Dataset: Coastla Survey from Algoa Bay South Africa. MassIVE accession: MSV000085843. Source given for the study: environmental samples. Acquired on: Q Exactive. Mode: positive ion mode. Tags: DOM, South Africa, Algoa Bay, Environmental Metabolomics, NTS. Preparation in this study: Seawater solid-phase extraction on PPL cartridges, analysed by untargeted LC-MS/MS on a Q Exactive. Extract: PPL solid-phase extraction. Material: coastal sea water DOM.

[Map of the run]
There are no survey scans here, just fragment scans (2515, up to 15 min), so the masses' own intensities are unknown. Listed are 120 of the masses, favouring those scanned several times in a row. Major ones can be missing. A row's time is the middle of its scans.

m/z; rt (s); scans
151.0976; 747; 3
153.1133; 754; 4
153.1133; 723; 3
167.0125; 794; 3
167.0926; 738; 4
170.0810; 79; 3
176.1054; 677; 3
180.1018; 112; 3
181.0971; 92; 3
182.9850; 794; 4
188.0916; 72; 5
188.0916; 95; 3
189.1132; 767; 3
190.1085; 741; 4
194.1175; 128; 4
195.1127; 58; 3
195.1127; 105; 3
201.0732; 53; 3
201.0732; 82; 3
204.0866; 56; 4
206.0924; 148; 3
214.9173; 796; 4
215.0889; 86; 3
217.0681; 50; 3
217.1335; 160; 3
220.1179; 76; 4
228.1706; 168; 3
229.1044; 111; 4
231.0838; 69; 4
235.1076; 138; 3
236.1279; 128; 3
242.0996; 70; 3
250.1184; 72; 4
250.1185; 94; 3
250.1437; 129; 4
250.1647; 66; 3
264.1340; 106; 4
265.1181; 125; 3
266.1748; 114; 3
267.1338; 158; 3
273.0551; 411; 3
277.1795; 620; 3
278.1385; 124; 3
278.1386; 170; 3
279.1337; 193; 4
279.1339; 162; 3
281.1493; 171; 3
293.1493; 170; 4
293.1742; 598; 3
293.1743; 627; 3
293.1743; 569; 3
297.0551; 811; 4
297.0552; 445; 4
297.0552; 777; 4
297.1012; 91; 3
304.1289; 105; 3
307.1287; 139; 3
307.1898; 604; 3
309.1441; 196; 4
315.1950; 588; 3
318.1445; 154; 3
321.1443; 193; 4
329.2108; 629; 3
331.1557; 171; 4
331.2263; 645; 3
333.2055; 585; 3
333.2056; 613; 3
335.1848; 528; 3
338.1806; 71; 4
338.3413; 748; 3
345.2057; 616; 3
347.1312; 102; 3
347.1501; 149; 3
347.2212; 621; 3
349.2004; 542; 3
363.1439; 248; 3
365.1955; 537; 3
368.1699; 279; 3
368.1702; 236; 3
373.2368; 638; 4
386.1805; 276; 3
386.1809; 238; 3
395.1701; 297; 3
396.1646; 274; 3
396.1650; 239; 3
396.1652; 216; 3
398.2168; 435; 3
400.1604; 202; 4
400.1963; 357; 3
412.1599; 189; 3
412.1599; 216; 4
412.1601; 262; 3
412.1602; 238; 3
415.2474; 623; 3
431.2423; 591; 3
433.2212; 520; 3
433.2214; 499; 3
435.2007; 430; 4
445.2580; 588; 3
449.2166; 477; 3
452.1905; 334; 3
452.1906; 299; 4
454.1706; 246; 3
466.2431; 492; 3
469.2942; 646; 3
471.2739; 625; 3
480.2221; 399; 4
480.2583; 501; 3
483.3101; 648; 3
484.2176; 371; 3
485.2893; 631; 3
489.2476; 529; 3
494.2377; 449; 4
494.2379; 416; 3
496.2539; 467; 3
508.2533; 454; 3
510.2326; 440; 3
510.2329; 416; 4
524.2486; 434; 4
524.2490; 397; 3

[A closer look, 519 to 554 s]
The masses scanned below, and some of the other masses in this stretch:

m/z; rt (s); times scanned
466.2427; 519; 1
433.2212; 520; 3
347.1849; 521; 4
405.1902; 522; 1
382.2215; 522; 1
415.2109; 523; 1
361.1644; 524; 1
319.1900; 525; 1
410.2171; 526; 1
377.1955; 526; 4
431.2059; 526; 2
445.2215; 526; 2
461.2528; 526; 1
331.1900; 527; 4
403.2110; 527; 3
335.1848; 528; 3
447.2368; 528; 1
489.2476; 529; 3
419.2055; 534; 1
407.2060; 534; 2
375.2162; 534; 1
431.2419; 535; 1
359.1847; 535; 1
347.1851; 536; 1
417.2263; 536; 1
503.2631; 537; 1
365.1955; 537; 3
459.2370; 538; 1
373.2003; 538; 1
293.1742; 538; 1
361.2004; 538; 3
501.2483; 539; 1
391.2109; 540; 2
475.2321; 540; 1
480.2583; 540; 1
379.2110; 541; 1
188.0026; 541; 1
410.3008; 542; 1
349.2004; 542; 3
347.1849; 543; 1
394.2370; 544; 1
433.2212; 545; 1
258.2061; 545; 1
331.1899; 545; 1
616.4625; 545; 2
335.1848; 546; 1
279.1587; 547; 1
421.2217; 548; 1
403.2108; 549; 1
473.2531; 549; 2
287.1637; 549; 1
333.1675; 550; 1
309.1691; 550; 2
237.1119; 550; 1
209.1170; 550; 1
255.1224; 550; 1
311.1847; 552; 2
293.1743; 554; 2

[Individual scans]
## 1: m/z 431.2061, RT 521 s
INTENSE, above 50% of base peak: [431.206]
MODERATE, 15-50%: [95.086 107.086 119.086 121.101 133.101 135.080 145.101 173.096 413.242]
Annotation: Ion formula C24H31O7+; adduct and structure open.
Peak formulas, by exact mass: 431.206 C24H31O7+ precursor | 119.086 C9H11+ | 107.086 C8H11+ | 95.086 C7H11+

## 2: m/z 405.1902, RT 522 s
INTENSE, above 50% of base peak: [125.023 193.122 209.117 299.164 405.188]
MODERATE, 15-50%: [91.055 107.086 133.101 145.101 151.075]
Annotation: Small ions: 125.023 C6H5O3+, 107.086 C8H11+, 91.055 C7H7+. Commonly read as 91.055 (benzyl or tropylium), though other structures fit. No confident formula. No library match.

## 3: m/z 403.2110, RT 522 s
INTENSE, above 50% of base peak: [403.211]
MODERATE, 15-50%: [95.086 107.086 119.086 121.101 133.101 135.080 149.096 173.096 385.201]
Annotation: Ion formula C23H31O6+; adduct and structure open.
Peak formulas, by exact mass: 403.211 C23H31O6+ precursor | 385.201 C23H29O5+ (loss of H2O) | 119.086 C9H11+ | 107.086 C8H11+ | 95.086 C7H11+

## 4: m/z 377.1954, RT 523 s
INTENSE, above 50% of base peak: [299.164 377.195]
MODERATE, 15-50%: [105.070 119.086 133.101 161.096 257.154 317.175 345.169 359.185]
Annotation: Ion formula C21H29O6+; adduct and structure open. Likely class: Prenol lipids.
Peak formulas, by exact mass: 377.195 C21H29O6+ precursor | 359.185 C21H27O5+ (loss of H2O) | 345.169 C20H25O5+ (loss of CH4O) | 317.175 C19H25O4+ (loss of C2H4O2) | 299.164 C19H23O3+ (loss of C2H6O3) | 257.154 C17H21O2+ (loss of C4H8O4) | 119.086 C9H11+ | 105.070 C8H9+

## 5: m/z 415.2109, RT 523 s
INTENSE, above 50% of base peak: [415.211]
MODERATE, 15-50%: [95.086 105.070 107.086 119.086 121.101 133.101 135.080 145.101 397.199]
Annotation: Ion formula C24H31O6+; adduct and structure open.
Peak formulas, by exact mass: 415.211 C24H31O6+ precursor | 119.086 C9H11+ | 107.086 C8H11+ | 105.070 C8H9+ | 95.086 C7H11+

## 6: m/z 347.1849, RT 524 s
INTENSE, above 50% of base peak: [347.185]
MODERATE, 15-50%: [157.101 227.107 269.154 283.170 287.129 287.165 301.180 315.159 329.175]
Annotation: Ion formula C20H27O5+; adduct and structure open.
Peak formulas, by exact mass: 347.185 C20H27O5+ precursor | 329.175 C20H25O4+ (loss of H2O) | 315.159 C19H23O4+ (loss of CH4O) | 301.180 C19H25O3+ (loss of CH2O2) | 287.165 C18H23O3+ (loss of C2H4O2) | 287.129 C17H19O4+ (loss of C3H8O) | 283.170 C19H23O2+ (loss of CH2O2 + H2O) | 269.154 C18H21O2+ (loss of C2H6O3) | 227.107 C15H15O2+ (loss of C5H12O3)

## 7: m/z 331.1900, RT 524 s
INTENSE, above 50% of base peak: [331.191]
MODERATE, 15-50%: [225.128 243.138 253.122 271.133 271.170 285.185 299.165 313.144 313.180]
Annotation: Ion formula C20H27O4+; adduct and structure open.
Peak formulas, by exact mass: 331.191 C20H27O4+ precursor | 313.180 C20H25O3+ (loss of H2O) | 299.165 C19H23O3+ (loss of CH4O) | 285.185 C19H25O2+ (loss of CH2O2) | 271.170 C18H23O2+ (loss of C2H4O2) | 271.133 C17H19O3+ (loss of C3H8O) | 253.122 C17H17O2+ | 243.138 C16H19O2+ (loss of C4H8O2) | 225.128 C16H17O+ (loss of C4H10O3)

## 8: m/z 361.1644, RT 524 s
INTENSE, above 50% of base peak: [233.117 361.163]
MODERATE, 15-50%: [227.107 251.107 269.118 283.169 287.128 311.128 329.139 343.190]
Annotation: Neutral losses: CH4O to 329.139. No confident formula. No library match.

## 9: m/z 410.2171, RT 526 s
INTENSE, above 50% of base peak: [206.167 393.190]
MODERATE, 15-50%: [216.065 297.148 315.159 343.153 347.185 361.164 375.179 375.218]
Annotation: Best ion formula, uncertain: C21H32NO7+.
Peak formulas, by exact mass: 361.164 C20H25O6+ | 347.185 C20H27O5+ (loss of CH5NO2) | 343.153 C20H23O5+ | 315.159 C19H23O4+ | 297.148 C19H21O3+ | 216.065 C12H10NO3+ | 206.167 C14H22O+•

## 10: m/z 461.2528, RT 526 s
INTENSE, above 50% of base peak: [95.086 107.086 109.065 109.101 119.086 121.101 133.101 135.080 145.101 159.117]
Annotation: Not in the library, but it fragments like Atranone B (COC1=C(C(C)C)C2CC=C(C)C3OC(C)(O)C4C(=O)OC(=C(C)CCC2(C)OC1=O)C34) offset by +14.0157 = +CH2. Likely C26H36O7, observed as [M+H]+. The formula is firmer than the structure.
Peak formulas, by exact mass: 119.086 C9H11+ | 109.101 C8H13+ | 109.065 C7H9O+ | 107.086 C8H11+ | 95.086 C7H11+

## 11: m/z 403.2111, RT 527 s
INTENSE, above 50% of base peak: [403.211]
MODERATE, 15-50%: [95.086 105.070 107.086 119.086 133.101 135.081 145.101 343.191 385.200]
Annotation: Ion formula C23H31O6+; adduct and structure open.
Peak formulas, by exact mass: 403.211 C23H31O6+ precursor | 385.200 C23H29O5+ (loss of H2O) | 343.191 C21H27O4+ (loss of C2H4O2) | 119.086 C9H11+ | 107.086 C8H11+ | 105.070 C8H9+ | 95.086 C7H11+

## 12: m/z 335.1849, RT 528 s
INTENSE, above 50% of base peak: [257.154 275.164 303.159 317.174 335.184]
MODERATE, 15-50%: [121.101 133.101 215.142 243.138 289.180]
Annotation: Ion formula C19H27O5+; adduct and structure open.
Peak formulas, by exact mass: 335.184 C19H27O5+ precursor | 317.174 C19H25O4+ (loss of H2O) | 303.159 C18H23O4+ (loss of CH4O) | 289.180 C18H25O3+ (loss of CH2O2) | 275.164 C17H23O3+ (loss of C2H4O2) | 257.154 C17H21O2+ (loss of C2H6O3) | 243.138 C16H19O2+ (loss of C3H8O3)

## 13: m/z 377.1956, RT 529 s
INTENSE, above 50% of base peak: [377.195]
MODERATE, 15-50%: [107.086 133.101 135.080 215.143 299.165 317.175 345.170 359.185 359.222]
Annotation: Ion formula C21H29O6+; adduct and structure open. Likely class: Prenol lipids.
Peak formulas, by exact mass: 377.195 C21H29O6+ precursor | 359.185 C21H27O5+ (loss of H2O) | 345.170 C20H25O5+ (loss of CH4O) | 317.175 C19H25O4+ (loss of C2H4O2) | 299.165 C19H23O3+ (loss of C2H6O3) | 215.143 C15H19O+ (loss of C6H10O5) | 107.086 C8H11+

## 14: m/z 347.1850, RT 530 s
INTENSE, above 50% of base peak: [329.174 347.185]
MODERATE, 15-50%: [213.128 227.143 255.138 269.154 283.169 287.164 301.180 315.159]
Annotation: Ion formula C20H27O5+; adduct and structure open.
Peak formulas, by exact mass: 347.185 C20H27O5+ precursor | 329.174 C20H25O4+ (loss of H2O) | 315.159 C19H23O4+ (loss of CH4O) | 301.180 C19H25O3+ (loss of CH2O2) | 287.164 C18H23O3+ (loss of C2H4O2) | 283.169 C19H23O2+ (loss of CH2O2 + H2O) | 269.154 C18H21O2+ (loss of C2H6O3) | 255.138 C17H19O2+ (loss of C3H8O3) | 227.143 C16H19O+ (loss of C4H8O4) | 213.128 C15H17O+ (loss of C5H10O4)

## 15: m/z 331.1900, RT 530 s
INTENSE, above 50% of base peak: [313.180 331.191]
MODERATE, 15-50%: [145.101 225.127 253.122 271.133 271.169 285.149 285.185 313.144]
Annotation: Ion formula C20H27O4+; adduct and structure open.
Peak formulas, by exact mass: 331.191 C20H27O4+ precursor | 313.180 C20H25O3+ (loss of H2O) | 285.185 C19H25O2+ (loss of CH2O2) | 285.149 C18H21O3+ (loss of C2H6O) | 271.169 C18H23O2+ (loss of C2H4O2) | 271.133 C17H19O3+ (loss of C3H8O) | 253.122 C17H17O2+ | 225.127 C16H17O+ (loss of C4H10O3)

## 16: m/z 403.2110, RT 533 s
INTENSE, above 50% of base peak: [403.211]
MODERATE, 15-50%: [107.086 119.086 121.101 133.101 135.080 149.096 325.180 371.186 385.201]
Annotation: Ion formula C23H31O6+; adduct and structure open.
Peak formulas, by exact mass: 403.211 C23H31O6+ precursor | 385.201 C23H29O5+ (loss of H2O) | 371.186 C22H27O5+ (loss of CH4O) | 325.180 C21H25O3+ (loss of C2H6O3) | 119.086 C9H11+ | 107.086 C8H11+

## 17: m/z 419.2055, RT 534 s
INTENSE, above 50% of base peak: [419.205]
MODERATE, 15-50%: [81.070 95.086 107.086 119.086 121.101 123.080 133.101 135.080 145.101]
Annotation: C23H31O7+; most likely C23H30O7 as [M+H]+. No structure assigned.
Peak formulas, by exact mass: 419.205 C23H31O7+ precursor | 119.086 C9H11+ | 107.086 C8H11+ | 95.086 C7H11+ | 81.070 C6H9+

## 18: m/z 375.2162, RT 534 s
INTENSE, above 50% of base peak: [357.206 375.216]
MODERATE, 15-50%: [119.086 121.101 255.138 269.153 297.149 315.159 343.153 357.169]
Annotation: Best ion formula, uncertain: C22H31O5+.
Peak formulas, by exact mass: 375.216 C22H31O5+ precursor | 357.206 C22H29O4+ (loss of H2O) | 315.159 C19H23O4+ (loss of C3H8O) | 297.149 C19H21O3+ | 269.153 C18H21O2+ (loss of C4H10O3) | 255.138 C17H19O2+ (loss of C5H12O3) | 119.086 C9H11+

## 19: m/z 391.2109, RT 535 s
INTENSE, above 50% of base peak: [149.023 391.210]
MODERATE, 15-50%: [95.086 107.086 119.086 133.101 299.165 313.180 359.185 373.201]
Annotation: Ion formula C22H31O6+; adduct and structure open.
Peak formulas, by exact mass: 391.210 C22H31O6+ precursor | 373.201 C22H29O5+ (loss of H2O) | 359.185 C21H27O5+ (loss of CH4O) | 313.180 C20H25O3+ (loss of C2H6O3) | 299.165 C19H23O3+ (loss of C3H8O3) | 149.023 C8H5O3+ | 119.086 C9H11+ | 107.086 C8H11+ | 95.086 C7H11+

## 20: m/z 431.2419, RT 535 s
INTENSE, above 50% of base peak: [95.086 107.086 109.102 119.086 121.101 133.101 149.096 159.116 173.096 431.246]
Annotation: Level 3: related to the [M+H]+ ion of Bufarenogin, CC12CCC(O)CC1CCC1C2C(=O)C(O)C2(C)C(c3ccc(=O)oc3)CCC12O, with +CH2 (+14.0157 Da). So [M+H]+ of C25H34O6. The formula is firmer than the structure.
Peak formulas, by exact mass: 431.246 C25H35O6+ precursor | 119.086 C9H11+ | 109.102 C8H13+ | 107.086 C8H11+ | 95.086 C7H11+

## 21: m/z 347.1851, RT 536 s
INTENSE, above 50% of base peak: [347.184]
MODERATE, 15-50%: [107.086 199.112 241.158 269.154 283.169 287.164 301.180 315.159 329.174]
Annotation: Ion formula C20H27O5+; adduct and structure open.
Peak formulas, by exact mass: 347.184 C20H27O5+ precursor | 329.174 C20H25O4+ (loss of H2O) | 315.159 C19H23O4+ (loss of CH4O) | 301.180 C19H25O3+ (loss of CH2O2) | 287.164 C18H23O3+ (loss of C2H4O2) | 283.169 C19H23O2+ (loss of CH2O2 + H2O) | 269.154 C18H21O2+ (loss of C2H6O3) | 241.158 C17H21O+ (loss of C3H6O4) | 199.112 C14H15O+ (loss of C6H12O4) | 107.086 C8H11+

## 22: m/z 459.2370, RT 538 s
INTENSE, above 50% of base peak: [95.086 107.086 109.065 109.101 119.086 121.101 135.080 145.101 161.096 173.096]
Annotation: Ion formula C26H35O7+; adduct and structure open.
Peak formulas, by exact mass: 119.086 C9H11+ | 109.101 C8H13+ | 109.065 C7H9O+ | 107.086 C8H11+ | 95.086 C7H11+

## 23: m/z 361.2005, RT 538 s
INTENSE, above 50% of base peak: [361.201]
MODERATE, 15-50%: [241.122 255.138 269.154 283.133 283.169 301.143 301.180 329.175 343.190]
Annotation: Ion formula C21H29O5+; adduct and structure open.
Peak formulas, by exact mass: 361.201 C21H29O5+ precursor | 343.190 C21H27O4+ (loss of H2O) | 329.175 C20H25O4+ (loss of CH4O) | 301.180 C19H25O3+ (loss of C2H4O2) | 301.143 C18H21O4+ (loss of C3H8O) | 283.169 C19H23O2+ (loss of C2H6O3) | 283.133 C18H19O3+ | 269.154 C18H21O2+ (loss of C3H8O3) | 255.138 C17H19O2+ (loss of C4H10O3) | 241.122 C16H17O2+ (loss of C5H12O3)

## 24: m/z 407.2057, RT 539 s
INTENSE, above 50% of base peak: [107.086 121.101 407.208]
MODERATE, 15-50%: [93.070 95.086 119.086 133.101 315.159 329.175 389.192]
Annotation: C22H31O7+; most likely C22H30O7 as [M+H]+. No structure assigned. Likely class: Prenol lipids.
Peak formulas, by exact mass: 407.208 C22H31O7+ precursor | 329.175 C20H25O4+ (loss of C2H6O3) | 315.159 C19H23O4+ (loss of C3H8O3) | 119.086 C9H11+ | 107.086 C8H11+ | 95.086 C7H11+ | 93.070 C7H9+

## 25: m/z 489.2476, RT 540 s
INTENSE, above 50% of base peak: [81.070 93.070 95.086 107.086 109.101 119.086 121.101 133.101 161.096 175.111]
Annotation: Ion formula C27H37O8+; adduct and structure open.
Peak formulas, by exact mass: 119.086 C9H11+ | 109.101 C8H13+ | 107.086 C8H11+ | 95.086 C7H11+ | 93.070 C7H9+ | 81.070 C6H9+

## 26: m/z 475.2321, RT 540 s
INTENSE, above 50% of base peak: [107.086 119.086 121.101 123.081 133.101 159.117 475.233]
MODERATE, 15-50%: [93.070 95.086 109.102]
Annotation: Ion formula C26H35O8+; adduct and structure open.
Peak formulas, by exact mass: 475.233 C26H35O8+ precursor | 119.086 C9H11+ | 109.102 C8H13+ | 107.086 C8H11+ | 95.086 C7H11+ | 93.070 C7H9+

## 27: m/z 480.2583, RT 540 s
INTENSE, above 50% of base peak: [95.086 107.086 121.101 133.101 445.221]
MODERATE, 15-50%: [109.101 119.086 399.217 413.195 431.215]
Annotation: C25H38NO8+; most likely C25H34O8 as [M+NH4]+. No structure assigned.
Peak formulas, by exact mass: 413.195 C24H29O6+ | 399.217 C24H31O5+ | 119.086 C9H11+ | 109.101 C8H13+ | 107.086 C8H11+ | 95.086 C7H11+

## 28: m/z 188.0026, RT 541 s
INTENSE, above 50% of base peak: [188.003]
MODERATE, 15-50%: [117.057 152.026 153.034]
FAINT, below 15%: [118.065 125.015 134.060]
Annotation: Ion formula C8H8Cl2N+; adduct and structure open.
Peak formulas, by exact mass: 188.003 C8H8Cl2N+ precursor | 153.034 C8H8ClN+• | 152.026 C8H7ClN+ (loss of HCl) | 118.065 C8H8N+ (loss of Cl2)

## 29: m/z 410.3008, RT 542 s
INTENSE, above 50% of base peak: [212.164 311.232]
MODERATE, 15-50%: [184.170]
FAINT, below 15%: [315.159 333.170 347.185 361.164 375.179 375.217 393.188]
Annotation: Best ion formula, uncertain: C22H40N3O4+.
Peak formulas, by exact mass: 311.232 C17H31N2O3+ (loss of C5H9NO) | 212.164 C12H22NO2+ (loss of C10H18N2O2) | 184.170 C11H22NO+

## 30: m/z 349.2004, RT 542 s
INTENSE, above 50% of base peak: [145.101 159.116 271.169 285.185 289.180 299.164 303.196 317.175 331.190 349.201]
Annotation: Ion formula C20H29O5+; adduct and structure open.
Peak formulas, by exact mass: 349.201 C20H29O5+ precursor | 331.190 C20H27O4+ (loss of H2O) | 317.175 C19H25O4+ (loss of CH4O) | 303.196 C19H27O3+ (loss of CH2O2) | 299.164 C19H23O3+ | 289.180 C18H25O3+ (loss of C2H4O2) | 285.185 C19H25O2+ (loss of CH2O2 + H2O) | 271.169 C18H23O2+ (loss of C2H6O3)

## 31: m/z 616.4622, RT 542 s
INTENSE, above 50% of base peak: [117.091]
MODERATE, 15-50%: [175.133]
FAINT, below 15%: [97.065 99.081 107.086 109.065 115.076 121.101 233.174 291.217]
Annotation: [M+NH4]+ of C30H62O11; probably PPG (10), CC(O)COC(C)COC(C)COC(C)COC(C)COC(C)COC(C)COC(C)COC(C)COC(C)CO or a near isomer. Likely class: Organooxygen compounds.
Peak formulas, by exact mass: 233.174 C12H25O4+ | 175.133 C9H19O3+ | 117.091 C6H13O2+ | 115.076 C6H11O2+ | 107.086 C8H11+ | 99.081 C6H11O+
Candidates for C30H62O11 [M+NH4]+, with the chance of each: PPG (10), CC(O)COC(C)COC(C)COC(C)COC(C)COC(C)COC(C)COC(C)COC(C)COC(C)CO: 22% | other: 78%

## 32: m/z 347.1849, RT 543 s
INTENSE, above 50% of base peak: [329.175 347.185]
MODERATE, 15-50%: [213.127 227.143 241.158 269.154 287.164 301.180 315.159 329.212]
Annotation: Ion formula C20H27O5+; adduct and structure open.
Peak formulas, by exact mass: 347.185 C20H27O5+ precursor | 329.175 C20H25O4+ (loss of H2O) | 315.159 C19H23O4+ (loss of CH4O) | 301.180 C19H25O3+ (loss of CH2O2) | 287.164 C18H23O3+ (loss of C2H4O2) | 269.154 C18H21O2+ (loss of C2H6O3) | 227.143 C16H19O+ (loss of C4H8O4) | 213.127 C15H17O+ (loss of C5H10O4)

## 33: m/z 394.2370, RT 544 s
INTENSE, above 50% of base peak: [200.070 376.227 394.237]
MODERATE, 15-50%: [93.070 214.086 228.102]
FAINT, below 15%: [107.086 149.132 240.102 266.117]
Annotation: Ion formula C25H32NO3+; adduct and structure open.
Peak formulas, by exact mass: 394.237 C25H32NO3+ precursor | 376.227 C25H30NO2+ (loss of H2O) | 266.117 C17H16NO2+ (loss of C8H16O) | 240.102 C15H14NO2+ (loss of C10H18O) | 228.102 C14H14NO2+ (loss of C11H18O) | 214.086 C13H12NO2+ (loss of C12H20O) | 200.070 C12H10NO2+ (loss of C13H22O) | 149.132 C11H17+ | 107.086 C8H11+ | 93.070 C7H9+

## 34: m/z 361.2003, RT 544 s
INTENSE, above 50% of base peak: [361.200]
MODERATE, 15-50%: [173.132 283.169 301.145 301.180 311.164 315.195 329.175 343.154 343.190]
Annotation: Ion formula C21H29O5+; adduct and structure open.
Peak formulas, by exact mass: 361.200 C21H29O5+ precursor | 343.190 C21H27O4+ (loss of H2O) | 329.175 C20H25O4+ (loss of CH4O) | 315.195 C20H27O3+ (loss of CH2O2) | 311.164 C20H23O3+ | 301.180 C19H25O3+ (loss of C2H4O2) | 301.145 C18H21O4+ (loss of C3H8O) | 283.169 C19H23O2+ (loss of C2H6O3) | 173.132 C13H17+ (loss of C8H12O5)

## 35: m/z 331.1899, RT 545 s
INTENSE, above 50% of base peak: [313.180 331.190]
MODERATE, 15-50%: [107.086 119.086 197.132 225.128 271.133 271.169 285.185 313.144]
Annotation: Ion formula C20H27O4+; adduct and structure open.
Peak formulas, by exact mass: 331.190 C20H27O4+ precursor | 313.180 C20H25O3+ (loss of H2O) | 285.185 C19H25O2+ (loss of CH2O2) | 271.169 C18H23O2+ (loss of C2H4O2) | 271.133 C17H19O3+ (loss of C3H8O) | 225.128 C16H17O+ (loss of C4H10O3) | 197.132 C15H17+ (loss of C5H10O4) | 119.086 C9H11+ | 107.086 C8H11+

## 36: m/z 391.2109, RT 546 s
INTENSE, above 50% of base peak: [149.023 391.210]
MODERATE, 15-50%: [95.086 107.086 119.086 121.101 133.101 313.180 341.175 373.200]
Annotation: C22H31O6+; most likely C22H30O6 as [M+H]+. No structure assigned.
Peak formulas, by exact mass: 391.210 C22H31O6+ precursor | 341.175 C21H25O4+ | 313.180 C20H25O3+ (loss of C2H6O3) | 149.023 C8H5O3+ | 119.086 C9H11+ | 107.086 C8H11+ | 95.086 C7H11+
Candidates for C22H30O6 [M+H]+, with the chance of each: Neoquassin, COC1=CC(C)C2CC3OC(O)CC4C(C)=C(OC)C(=O)C(C2(C)C1=O)C34C: 44% | Picrasin D, COC1=CC(C)C2CC3OC(=O)CC4C(C)C5OCOC5C(C2(C)C1=O)C34C: 7% | other: 49%

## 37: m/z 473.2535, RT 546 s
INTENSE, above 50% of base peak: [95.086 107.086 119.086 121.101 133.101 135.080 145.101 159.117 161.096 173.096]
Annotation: Ion formula C27H37O7+; adduct and structure open.
Peak formulas, by exact mass: 119.086 C9H11+ | 107.086 C8H11+ | 95.086 C7H11+

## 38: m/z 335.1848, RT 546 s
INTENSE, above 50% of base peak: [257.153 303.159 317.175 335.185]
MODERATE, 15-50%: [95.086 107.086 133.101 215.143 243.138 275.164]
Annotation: Ion formula C19H27O5+; adduct and structure open.
Peak formulas, by exact mass: 335.185 C19H27O5+ precursor | 317.175 C19H25O4+ (loss of H2O) | 303.159 C18H23O4+ (loss of CH4O) | 275.164 C17H23O3+ (loss of C2H4O2) | 257.153 C17H21O2+ (loss of C2H6O3) | 243.138 C16H19O2+ (loss of C3H8O3) | 215.143 C15H19O+ (loss of C4H8O4) | 107.086 C8H11+ | 95.086 C7H11+

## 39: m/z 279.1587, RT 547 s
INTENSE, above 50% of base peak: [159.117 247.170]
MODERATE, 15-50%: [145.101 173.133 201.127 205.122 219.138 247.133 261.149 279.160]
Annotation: Ion formula C16H23O4+; adduct and structure open.
Peak formulas, by exact mass: 279.160 C16H23O4+ precursor | 261.149 C16H21O3+ (loss of H2O) | 247.133 C15H19O3+ (loss of CH4O) | 219.138 C14H19O2+ (loss of C2H4O2) | 205.122 C13H17O2+ (loss of C3H6O2) | 201.127 C14H17O+ (loss of C2H6O3) | 173.133 C13H17+ (loss of C3H6O4)

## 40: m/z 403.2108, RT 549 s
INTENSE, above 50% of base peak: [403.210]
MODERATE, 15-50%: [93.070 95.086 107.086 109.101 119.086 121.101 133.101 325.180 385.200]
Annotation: Ion formula C23H31O6+; adduct and structure open.
Peak formulas, by exact mass: 403.210 C23H31O6+ precursor | 325.180 C21H25O3+ (loss of C2H6O3) | 119.086 C9H11+ | 109.101 C8H13+ | 107.086 C8H11+ | 95.086 C7H11+ | 93.070 C7H9+

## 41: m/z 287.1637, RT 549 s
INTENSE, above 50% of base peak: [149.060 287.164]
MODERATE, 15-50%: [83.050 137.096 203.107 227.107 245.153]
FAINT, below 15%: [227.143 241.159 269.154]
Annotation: Ion formula C18H23O3+; adduct and structure open.
Peak formulas, by exact mass: 287.164 C18H23O3+ precursor | 269.154 C18H21O2+ (loss of H2O) | 245.153 C16H21O2+ (loss of C2H2O) | 241.159 C17H21O+ (loss of CH2O2) | 227.143 C16H19O+ (loss of C2H4O2) | 227.107 C15H15O2+ (loss of C3H8O) | 203.107 C13H15O2+ (loss of C5H8O) | 149.060 C9H9O2+ (loss of C9H14O) | 137.096 C9H13O+ (loss of C9H10O2) | 83.050 C5H7O+

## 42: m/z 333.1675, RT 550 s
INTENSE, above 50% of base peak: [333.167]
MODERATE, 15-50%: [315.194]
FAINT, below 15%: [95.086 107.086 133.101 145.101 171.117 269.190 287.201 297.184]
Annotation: Neutral losses: C6H10O5 to 171.117. Small ions: 171.117 C13H15+, 107.086 C8H11+, 95.086 C7H11+. No confident formula. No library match.

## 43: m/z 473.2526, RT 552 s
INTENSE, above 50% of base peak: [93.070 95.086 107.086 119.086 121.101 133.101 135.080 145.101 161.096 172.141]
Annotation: Ion formula C27H37O7+; adduct and structure open.
Peak formulas, by exact mass: 119.086 C9H11+ | 107.086 C8H11+ | 95.086 C7H11+ | 93.070 C7H9+

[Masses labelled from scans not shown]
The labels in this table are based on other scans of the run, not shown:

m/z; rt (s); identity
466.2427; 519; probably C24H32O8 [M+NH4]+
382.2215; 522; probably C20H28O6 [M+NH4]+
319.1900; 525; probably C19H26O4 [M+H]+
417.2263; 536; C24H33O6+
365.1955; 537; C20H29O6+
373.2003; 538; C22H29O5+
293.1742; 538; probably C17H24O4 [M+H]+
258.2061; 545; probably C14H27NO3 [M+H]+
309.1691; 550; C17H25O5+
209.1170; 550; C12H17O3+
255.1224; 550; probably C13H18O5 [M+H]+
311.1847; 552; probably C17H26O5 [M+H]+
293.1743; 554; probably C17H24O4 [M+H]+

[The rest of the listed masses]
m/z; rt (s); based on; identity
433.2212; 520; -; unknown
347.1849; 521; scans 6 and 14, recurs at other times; C20H27O5+ (perhaps background, or a peak's tail)
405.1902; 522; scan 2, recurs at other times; unknown (perhaps background, or a peak's tail)
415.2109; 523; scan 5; C24H31O6+
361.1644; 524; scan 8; unknown
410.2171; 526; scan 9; tentatively C21H32NO7+
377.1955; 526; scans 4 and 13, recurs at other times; C21H29O6+ (perhaps background, or a peak's tail)
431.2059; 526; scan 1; C24H31O7+
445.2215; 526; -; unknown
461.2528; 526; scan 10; probably C26H36O7 [M+H]+
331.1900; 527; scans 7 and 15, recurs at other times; C20H27O4+ (perhaps background, or a peak's tail)
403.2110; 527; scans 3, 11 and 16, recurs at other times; C23H31O6+ (perhaps background, or a peak's tail)
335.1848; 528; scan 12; C19H27O5+
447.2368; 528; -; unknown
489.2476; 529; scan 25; C27H37O8+
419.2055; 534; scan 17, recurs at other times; probably C23H30O7 [M+H]+ (perhaps background, or a peak's tail)
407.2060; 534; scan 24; probably C22H30O7 [M+H]+
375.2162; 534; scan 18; tentatively C22H31O5+
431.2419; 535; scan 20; probably C25H34O6 [M+H]+
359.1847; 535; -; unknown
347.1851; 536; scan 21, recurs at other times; C20H27O5+ (perhaps background, or a peak's tail)
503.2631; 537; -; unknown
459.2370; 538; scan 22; C26H35O7+
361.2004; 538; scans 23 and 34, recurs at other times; C21H29O5+ (perhaps background, or a peak's tail)
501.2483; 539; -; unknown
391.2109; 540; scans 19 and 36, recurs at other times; probably C22H30O6 [M+H]+ (perhaps background, or a peak's tail)
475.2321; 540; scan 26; C26H35O8+
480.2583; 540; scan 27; probably C25H34O8 [M+NH4]+
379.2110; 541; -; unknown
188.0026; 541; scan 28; C8H8Cl2N+
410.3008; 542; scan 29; tentatively C22H40N3O4+
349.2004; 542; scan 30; C20H29O5+
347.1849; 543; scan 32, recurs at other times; C20H27O5+ (perhaps background, or a peak's tail)
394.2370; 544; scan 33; C25H32NO3+
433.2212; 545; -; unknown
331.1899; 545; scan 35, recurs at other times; C20H27O4+ (perhaps background, or a peak's tail)
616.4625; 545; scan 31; likely PPG (10) or an isomer, C30H62O11 [M+NH4]+, usually a lab contaminant
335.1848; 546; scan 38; C19H27O5+
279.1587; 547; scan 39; C16H23O4+
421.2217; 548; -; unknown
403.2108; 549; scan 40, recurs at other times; C23H31O6+ (perhaps background, or a peak's tail)
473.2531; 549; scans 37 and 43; C27H37O7+
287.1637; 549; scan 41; C18H23O3+
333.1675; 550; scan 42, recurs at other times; unknown (perhaps background, or a peak's tail)
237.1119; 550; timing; probably [M+H-H2O]+ of the molecule that gives 255.1224 (C13H18O5)

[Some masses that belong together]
- At 550 s, 2 masses probably come from one molecule, C13H18O5: 255.1224 [M+H]+ and 237.1119 [M+H-H2O]+.